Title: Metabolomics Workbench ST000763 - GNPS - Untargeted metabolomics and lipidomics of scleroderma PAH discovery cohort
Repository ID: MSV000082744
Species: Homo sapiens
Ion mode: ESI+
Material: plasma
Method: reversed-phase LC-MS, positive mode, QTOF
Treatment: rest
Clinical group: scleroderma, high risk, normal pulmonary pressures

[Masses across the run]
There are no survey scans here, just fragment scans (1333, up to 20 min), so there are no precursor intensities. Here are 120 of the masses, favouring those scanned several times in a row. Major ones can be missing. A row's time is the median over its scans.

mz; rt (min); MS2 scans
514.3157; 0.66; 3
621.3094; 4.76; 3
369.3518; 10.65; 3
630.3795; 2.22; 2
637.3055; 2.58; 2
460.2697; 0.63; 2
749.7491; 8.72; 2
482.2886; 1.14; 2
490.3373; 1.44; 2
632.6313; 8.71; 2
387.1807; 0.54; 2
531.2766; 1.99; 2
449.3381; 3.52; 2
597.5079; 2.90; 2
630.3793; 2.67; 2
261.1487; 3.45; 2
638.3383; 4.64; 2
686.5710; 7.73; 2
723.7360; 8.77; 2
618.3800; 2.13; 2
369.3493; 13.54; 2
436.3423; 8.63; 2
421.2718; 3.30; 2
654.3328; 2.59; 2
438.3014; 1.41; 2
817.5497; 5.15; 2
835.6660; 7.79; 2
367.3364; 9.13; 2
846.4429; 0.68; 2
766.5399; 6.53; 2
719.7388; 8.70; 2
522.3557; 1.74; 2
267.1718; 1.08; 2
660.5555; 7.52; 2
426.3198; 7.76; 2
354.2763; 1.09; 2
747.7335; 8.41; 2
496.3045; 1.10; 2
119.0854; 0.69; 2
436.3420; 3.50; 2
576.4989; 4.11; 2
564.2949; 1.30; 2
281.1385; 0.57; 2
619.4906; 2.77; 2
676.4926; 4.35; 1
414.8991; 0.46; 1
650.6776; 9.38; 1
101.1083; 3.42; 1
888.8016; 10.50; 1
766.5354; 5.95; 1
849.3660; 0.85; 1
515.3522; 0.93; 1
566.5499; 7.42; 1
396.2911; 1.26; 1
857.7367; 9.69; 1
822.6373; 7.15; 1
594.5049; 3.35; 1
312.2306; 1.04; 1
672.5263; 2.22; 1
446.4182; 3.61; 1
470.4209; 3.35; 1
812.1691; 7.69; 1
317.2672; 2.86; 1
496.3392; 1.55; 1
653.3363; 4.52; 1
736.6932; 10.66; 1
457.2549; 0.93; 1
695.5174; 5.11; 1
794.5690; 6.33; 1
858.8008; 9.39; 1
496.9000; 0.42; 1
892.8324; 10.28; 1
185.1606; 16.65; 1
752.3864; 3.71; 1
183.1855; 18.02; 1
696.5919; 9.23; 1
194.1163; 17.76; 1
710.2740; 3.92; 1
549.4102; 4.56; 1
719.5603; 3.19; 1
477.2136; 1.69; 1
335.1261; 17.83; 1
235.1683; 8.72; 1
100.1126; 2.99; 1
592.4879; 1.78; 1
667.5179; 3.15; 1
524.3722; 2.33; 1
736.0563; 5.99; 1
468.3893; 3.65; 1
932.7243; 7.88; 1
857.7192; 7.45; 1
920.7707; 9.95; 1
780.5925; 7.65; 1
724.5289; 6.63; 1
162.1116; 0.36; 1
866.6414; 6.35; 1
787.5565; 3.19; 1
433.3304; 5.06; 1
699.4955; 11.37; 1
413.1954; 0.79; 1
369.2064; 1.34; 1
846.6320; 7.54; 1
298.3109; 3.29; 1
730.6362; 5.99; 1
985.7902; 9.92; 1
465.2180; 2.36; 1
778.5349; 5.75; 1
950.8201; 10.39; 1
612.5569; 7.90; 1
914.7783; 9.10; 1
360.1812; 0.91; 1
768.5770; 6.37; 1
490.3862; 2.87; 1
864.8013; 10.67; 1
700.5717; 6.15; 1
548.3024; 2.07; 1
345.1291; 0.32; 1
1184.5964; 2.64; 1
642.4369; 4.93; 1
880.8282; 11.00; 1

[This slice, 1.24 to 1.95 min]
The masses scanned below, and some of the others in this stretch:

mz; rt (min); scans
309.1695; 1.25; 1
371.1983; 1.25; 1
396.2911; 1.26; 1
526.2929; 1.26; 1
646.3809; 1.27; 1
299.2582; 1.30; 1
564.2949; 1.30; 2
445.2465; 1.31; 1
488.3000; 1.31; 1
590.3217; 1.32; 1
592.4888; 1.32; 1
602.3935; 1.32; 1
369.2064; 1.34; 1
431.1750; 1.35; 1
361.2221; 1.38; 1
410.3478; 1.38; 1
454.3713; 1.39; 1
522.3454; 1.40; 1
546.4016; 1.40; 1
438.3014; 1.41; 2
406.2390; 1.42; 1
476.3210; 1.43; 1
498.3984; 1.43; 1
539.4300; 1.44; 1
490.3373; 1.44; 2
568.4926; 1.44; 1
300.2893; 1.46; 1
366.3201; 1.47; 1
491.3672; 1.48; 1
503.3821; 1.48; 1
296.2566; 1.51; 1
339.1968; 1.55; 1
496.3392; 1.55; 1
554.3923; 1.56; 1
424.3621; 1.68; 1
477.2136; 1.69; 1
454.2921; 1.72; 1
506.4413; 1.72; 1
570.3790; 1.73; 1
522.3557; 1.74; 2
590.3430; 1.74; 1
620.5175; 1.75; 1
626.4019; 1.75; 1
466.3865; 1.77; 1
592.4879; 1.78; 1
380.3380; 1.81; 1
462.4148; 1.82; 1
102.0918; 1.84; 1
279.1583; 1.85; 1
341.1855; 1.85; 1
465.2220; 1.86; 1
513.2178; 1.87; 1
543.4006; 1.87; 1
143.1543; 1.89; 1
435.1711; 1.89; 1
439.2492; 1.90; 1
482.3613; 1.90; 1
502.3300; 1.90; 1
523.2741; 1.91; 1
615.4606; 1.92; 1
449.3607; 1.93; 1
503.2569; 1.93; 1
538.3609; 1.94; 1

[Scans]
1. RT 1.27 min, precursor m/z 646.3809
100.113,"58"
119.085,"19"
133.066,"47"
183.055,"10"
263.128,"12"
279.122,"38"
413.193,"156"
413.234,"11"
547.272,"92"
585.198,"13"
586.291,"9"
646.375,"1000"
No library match. No formula scored well. Fragments with one fitting formula: 119.085 C9H11+, 100.113 C6H14N+.

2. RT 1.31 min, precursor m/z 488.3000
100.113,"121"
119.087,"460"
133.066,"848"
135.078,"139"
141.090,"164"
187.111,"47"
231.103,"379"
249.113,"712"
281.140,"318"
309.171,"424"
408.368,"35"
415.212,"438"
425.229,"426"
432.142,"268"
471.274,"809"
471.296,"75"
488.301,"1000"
Ion formula probably C28H42NO6+.
Assigned peaks:
  133.066 C9H9O+
  231.103 C14H15O3+
  249.113 C14H17O4+
  281.140 C15H21O5+
  309.171 C17H25O5+ loss of C11H17NO
  415.212 C24H31O6+ loss of C4H11N
  471.274 C28H39O6+ loss of NH3
  488.301 C28H42NO6+ (precursor)

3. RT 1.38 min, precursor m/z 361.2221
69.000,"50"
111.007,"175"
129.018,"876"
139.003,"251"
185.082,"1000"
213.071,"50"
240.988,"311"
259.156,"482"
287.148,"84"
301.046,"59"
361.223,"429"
Likely Tributyl citrate, CCCCOC(=O)CC(O)(CC(=O)OCCCC)C(=O)OCCCC (C18H32O7, [M+H]+). Likely class: Carboxylic acids and derivatives.
Ranked candidates for C18H32O7 [M+H]+:
  Tributyl citrate, CCCCOC(=O)CC(O)(CC(=O)OCCCC)C(=O)OCCCC 88%
  none of these 12%
Assigned peaks:
  111.007 C5H3O3+
  129.018 C5H5O4+
  185.082 C9H13O4+ loss of C9H20O3
  287.148 C14H23O6+ loss of C4H10O
  361.223 C18H33O7+ (precursor)

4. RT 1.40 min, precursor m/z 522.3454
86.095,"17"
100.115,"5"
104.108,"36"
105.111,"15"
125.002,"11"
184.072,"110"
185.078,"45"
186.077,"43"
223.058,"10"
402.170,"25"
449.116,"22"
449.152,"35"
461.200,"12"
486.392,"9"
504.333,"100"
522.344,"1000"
Ion formula probably C26H51NO7P+. What was isolated is the M+2 isotope of that ion.

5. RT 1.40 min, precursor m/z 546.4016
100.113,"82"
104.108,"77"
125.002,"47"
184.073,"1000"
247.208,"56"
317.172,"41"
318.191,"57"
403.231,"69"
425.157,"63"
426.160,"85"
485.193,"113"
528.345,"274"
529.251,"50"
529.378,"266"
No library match. No formula scored well. Precursor loses NH3 to 529.378. Fragments with one fitting formula: 104.108 C5H14NO+, 100.113 C6H14N+.

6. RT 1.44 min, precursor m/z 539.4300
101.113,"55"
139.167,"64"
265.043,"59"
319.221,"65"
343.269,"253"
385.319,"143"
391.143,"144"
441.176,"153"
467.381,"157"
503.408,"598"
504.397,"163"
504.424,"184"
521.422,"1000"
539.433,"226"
Ion formula probably C32H59O6+.
Assigned peaks:
  503.408 C32H55O4+ loss of 2 H2O
  521.422 C32H57O5+ loss of H2O
  539.433 C32H59O6+ (precursor)

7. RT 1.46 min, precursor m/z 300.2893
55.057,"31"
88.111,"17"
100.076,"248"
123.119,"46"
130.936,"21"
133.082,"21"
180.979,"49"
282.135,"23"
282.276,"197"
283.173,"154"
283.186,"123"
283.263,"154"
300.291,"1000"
Likely formula C18H37NO2 ([M+H]+, ion C18H38NO2+).

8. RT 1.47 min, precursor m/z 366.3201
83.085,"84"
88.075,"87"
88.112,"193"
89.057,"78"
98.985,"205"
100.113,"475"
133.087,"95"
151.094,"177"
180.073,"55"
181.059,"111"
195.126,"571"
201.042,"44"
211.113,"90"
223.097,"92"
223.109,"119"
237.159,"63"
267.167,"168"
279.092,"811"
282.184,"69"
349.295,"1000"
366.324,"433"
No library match. No formula scored well. Precursor loses NH3 to 349.295. Fragments with one fitting formula: 133.087 C6H13O3+, 100.113 C6H14N+, 88.112 C5H14N+, 83.085 C6H11+.

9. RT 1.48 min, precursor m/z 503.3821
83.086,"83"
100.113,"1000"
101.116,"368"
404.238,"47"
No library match. No formula scored well. Fragments with one fitting formula: 100.113 C6H14N+, 83.086 C6H11+.

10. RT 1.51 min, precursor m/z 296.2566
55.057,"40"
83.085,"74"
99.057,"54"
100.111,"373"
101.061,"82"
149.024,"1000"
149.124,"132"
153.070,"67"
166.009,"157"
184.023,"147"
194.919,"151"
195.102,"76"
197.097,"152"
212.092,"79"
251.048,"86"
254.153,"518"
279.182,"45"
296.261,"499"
Ion formula probably C18H34NO2+. This scan alone may not settle the call.

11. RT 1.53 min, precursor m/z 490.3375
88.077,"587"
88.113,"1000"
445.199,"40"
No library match. Formula candidates: C25H48NO8+ 0.37. Fragments with one fitting formula: 88.113 C5H14N+, 88.077 C4H10NO+.

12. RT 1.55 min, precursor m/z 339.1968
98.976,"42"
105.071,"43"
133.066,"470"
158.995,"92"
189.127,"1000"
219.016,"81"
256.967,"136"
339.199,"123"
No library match. Formula candidates: C22H27O3+ 0.58. Under C22H27O3+: assigned product ions: 189.127 C13H17O+, 133.066 C9H9O+.

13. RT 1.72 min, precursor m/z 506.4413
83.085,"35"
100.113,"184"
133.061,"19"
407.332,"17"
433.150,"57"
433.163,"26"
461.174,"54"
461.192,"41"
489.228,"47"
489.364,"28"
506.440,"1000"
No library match. No formula scored well. Fragments with one fitting formula: 100.113 C6H14N+, 83.085 C6H11+.

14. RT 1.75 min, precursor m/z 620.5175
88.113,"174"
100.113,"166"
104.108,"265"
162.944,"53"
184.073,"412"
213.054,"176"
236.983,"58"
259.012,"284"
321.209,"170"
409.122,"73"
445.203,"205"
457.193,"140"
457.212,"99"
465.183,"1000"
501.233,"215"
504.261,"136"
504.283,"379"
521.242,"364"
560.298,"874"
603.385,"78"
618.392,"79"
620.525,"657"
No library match. No formula scored well. Fragments with one fitting formula: 104.108 C5H14NO+, 100.113 C6H14N+, 88.113 C5H14N+.

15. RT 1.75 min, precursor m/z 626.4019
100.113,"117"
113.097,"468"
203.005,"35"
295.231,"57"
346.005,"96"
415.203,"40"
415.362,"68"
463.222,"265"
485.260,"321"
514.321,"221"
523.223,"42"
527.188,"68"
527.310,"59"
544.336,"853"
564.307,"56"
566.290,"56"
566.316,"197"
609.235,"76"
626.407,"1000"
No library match. No formula scored well. Fragments with one fitting formula: 113.097 C7H13O+, 100.113 C6H14N+.

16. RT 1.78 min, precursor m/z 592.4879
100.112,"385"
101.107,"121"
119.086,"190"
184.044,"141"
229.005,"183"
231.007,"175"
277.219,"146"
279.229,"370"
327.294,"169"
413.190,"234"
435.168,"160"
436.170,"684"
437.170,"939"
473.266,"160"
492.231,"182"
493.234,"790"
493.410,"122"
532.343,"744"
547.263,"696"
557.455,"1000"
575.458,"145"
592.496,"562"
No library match. No formula scored well. Precursor loses H2O + NH3 to 557.455. Fragments with one fitting formula: 119.086 C9H11+, 101.107 C5H13N2+, 100.112 C6H14N+.

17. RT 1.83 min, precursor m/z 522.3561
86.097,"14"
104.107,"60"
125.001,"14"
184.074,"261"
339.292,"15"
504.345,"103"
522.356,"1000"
Lipid: LPC 18:1 (C26H52NO7P, [M+H]+).
Assigned peaks:
  86.097 C5H12N+
  104.107 C5H14NO+
  125.001 C2H6O4P+
  184.074 C5H15NO4P+
  339.292 C21H39O3+ loss of C5H14NO4P
  504.345 C26H51NO6P+ loss of H2O
  522.356 C26H53NO7P+ (precursor)

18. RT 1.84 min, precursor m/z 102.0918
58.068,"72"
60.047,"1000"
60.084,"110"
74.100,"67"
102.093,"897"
Ion formula probably C5H12NO+.

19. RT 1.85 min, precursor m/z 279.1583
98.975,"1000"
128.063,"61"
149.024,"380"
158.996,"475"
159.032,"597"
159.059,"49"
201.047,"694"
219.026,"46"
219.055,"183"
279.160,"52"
Reads as calcium adduct ion (CaC10H27N2O4+).

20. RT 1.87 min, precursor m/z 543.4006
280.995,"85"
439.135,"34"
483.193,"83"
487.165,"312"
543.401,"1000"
Ion formula probably C32H56NaO5+. Another ion of the same compound would help confirm this.

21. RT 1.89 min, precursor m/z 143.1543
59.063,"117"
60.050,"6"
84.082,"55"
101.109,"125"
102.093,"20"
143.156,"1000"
Likely formula C8H18N2 ([M+H]+, ion C8H19N2+). Likely class: Organonitrogen compounds.
Ranked candidates for C8H18N2 [M+H]+:
  N,N'-di(propan-2-yl)ethene-1,2-diamine, CC(C)NC=CNC(C)C 6%
  N,N'-di(propan-2-yl)ethanimidamide, CC(=NC(C)C)NC(C)C 6%
  none of these 88%
Assigned peaks:
  84.082 C5H10N+ loss of C3H9N
  101.109 C5H13N2+ loss of C3H6
  143.156 C8H19N2+ (precursor)

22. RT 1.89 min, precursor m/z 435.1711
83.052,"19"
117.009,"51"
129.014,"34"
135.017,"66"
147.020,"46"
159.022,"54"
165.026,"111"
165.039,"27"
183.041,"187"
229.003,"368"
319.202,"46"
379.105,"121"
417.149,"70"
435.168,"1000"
Likely formula C19H32O7P2 ([M+H]+, ion C19H33O7P2+).
Ranked candidates for C19H32O7P2 [M+H]+:
  CC(C)(C)c1ccc(OP2OCC(CO)(COP(O)O)CO2)c(C(C)(C)C)c1 (in silico) 18%
  none of these 82%
Assigned peaks:
  147.020 C5H8O3P+
  229.003 C5H11O6P2+
  319.202 C16H32O4P+ loss of C3HO3P
  379.105 C15H25O7P2+ loss of C4H8
  435.168 C19H33O7P2+ (precursor)

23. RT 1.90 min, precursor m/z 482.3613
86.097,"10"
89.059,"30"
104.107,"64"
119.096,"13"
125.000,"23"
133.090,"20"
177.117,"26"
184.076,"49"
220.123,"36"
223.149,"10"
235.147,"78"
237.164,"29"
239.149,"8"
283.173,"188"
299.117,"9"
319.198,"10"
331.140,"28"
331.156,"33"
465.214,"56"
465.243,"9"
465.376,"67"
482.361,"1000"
Likely formula C24H52NO6P ([M+H]+, ion C24H53NO6P+).

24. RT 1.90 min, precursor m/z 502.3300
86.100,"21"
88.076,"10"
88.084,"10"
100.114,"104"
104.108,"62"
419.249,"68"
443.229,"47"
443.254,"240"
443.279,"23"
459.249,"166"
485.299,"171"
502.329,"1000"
Ion formula probably C24H50NNaO6P+. This scan alone may not settle the call.

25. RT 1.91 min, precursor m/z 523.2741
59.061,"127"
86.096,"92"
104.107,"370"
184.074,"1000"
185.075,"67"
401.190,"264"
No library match. No formula scored well. Fragments with one fitting formula: 104.107 C5H14NO+, 86.096 C5H12N+, 59.061 C2H7N2+.

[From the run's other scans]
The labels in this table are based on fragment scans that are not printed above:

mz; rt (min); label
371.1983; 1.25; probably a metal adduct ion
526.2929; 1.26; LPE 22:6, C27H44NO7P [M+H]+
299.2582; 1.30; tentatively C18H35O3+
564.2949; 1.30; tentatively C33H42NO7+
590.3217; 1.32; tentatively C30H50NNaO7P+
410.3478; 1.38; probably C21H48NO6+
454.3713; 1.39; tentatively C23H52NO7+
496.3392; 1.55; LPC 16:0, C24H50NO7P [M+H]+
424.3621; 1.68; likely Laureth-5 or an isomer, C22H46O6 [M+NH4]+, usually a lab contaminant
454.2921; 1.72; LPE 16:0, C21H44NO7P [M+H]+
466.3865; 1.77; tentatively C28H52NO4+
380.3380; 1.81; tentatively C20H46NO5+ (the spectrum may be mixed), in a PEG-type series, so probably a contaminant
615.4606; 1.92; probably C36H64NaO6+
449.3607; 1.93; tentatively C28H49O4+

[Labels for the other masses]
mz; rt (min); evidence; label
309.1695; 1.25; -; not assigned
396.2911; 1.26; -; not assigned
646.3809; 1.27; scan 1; not assigned
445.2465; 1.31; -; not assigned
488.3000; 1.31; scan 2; tentatively C28H42NO6+
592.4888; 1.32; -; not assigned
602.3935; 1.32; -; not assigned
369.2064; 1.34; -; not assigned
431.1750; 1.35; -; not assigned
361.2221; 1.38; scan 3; likely Tributyl citrate, C18H32O7 [M+H]+, usually a lab contaminant
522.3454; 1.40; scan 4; perhaps an isotope peak of C26H51NO7P+
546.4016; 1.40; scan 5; not assigned
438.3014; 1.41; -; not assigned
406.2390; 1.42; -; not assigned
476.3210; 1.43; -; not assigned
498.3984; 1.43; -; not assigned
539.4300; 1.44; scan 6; tentatively C32H59O6+
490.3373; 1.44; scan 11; not assigned
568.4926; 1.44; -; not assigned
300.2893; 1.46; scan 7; probably C18H37NO2 [M+H]+
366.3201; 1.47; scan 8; not assigned
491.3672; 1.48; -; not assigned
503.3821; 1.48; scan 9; not assigned
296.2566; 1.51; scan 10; tentatively C18H34NO2+
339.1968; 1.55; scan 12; not assigned
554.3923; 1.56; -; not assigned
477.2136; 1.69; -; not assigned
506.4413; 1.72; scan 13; not assigned
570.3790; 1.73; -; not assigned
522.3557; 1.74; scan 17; LPC 18:1, C26H52NO7P [M+H]+
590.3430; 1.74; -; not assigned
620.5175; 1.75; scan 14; not assigned
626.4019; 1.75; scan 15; not assigned
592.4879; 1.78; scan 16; not assigned
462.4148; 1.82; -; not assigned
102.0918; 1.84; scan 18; tentatively C5H12NO+
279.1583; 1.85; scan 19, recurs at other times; probably a calcium adduct ion (perhaps background, or a peak's tail)
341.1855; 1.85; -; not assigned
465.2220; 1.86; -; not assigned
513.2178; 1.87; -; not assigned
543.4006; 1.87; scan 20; tentatively C32H56NaO5+
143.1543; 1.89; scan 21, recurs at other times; probably C8H18N2 [M+H]+ (perhaps background, or a peak's tail)
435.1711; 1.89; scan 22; probably C19H32O7P2 [M+H]+
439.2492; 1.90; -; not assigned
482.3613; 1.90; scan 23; probably C24H52NO6P [M+H]+
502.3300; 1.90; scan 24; tentatively C24H50NNaO6P+
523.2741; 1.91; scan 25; not assigned
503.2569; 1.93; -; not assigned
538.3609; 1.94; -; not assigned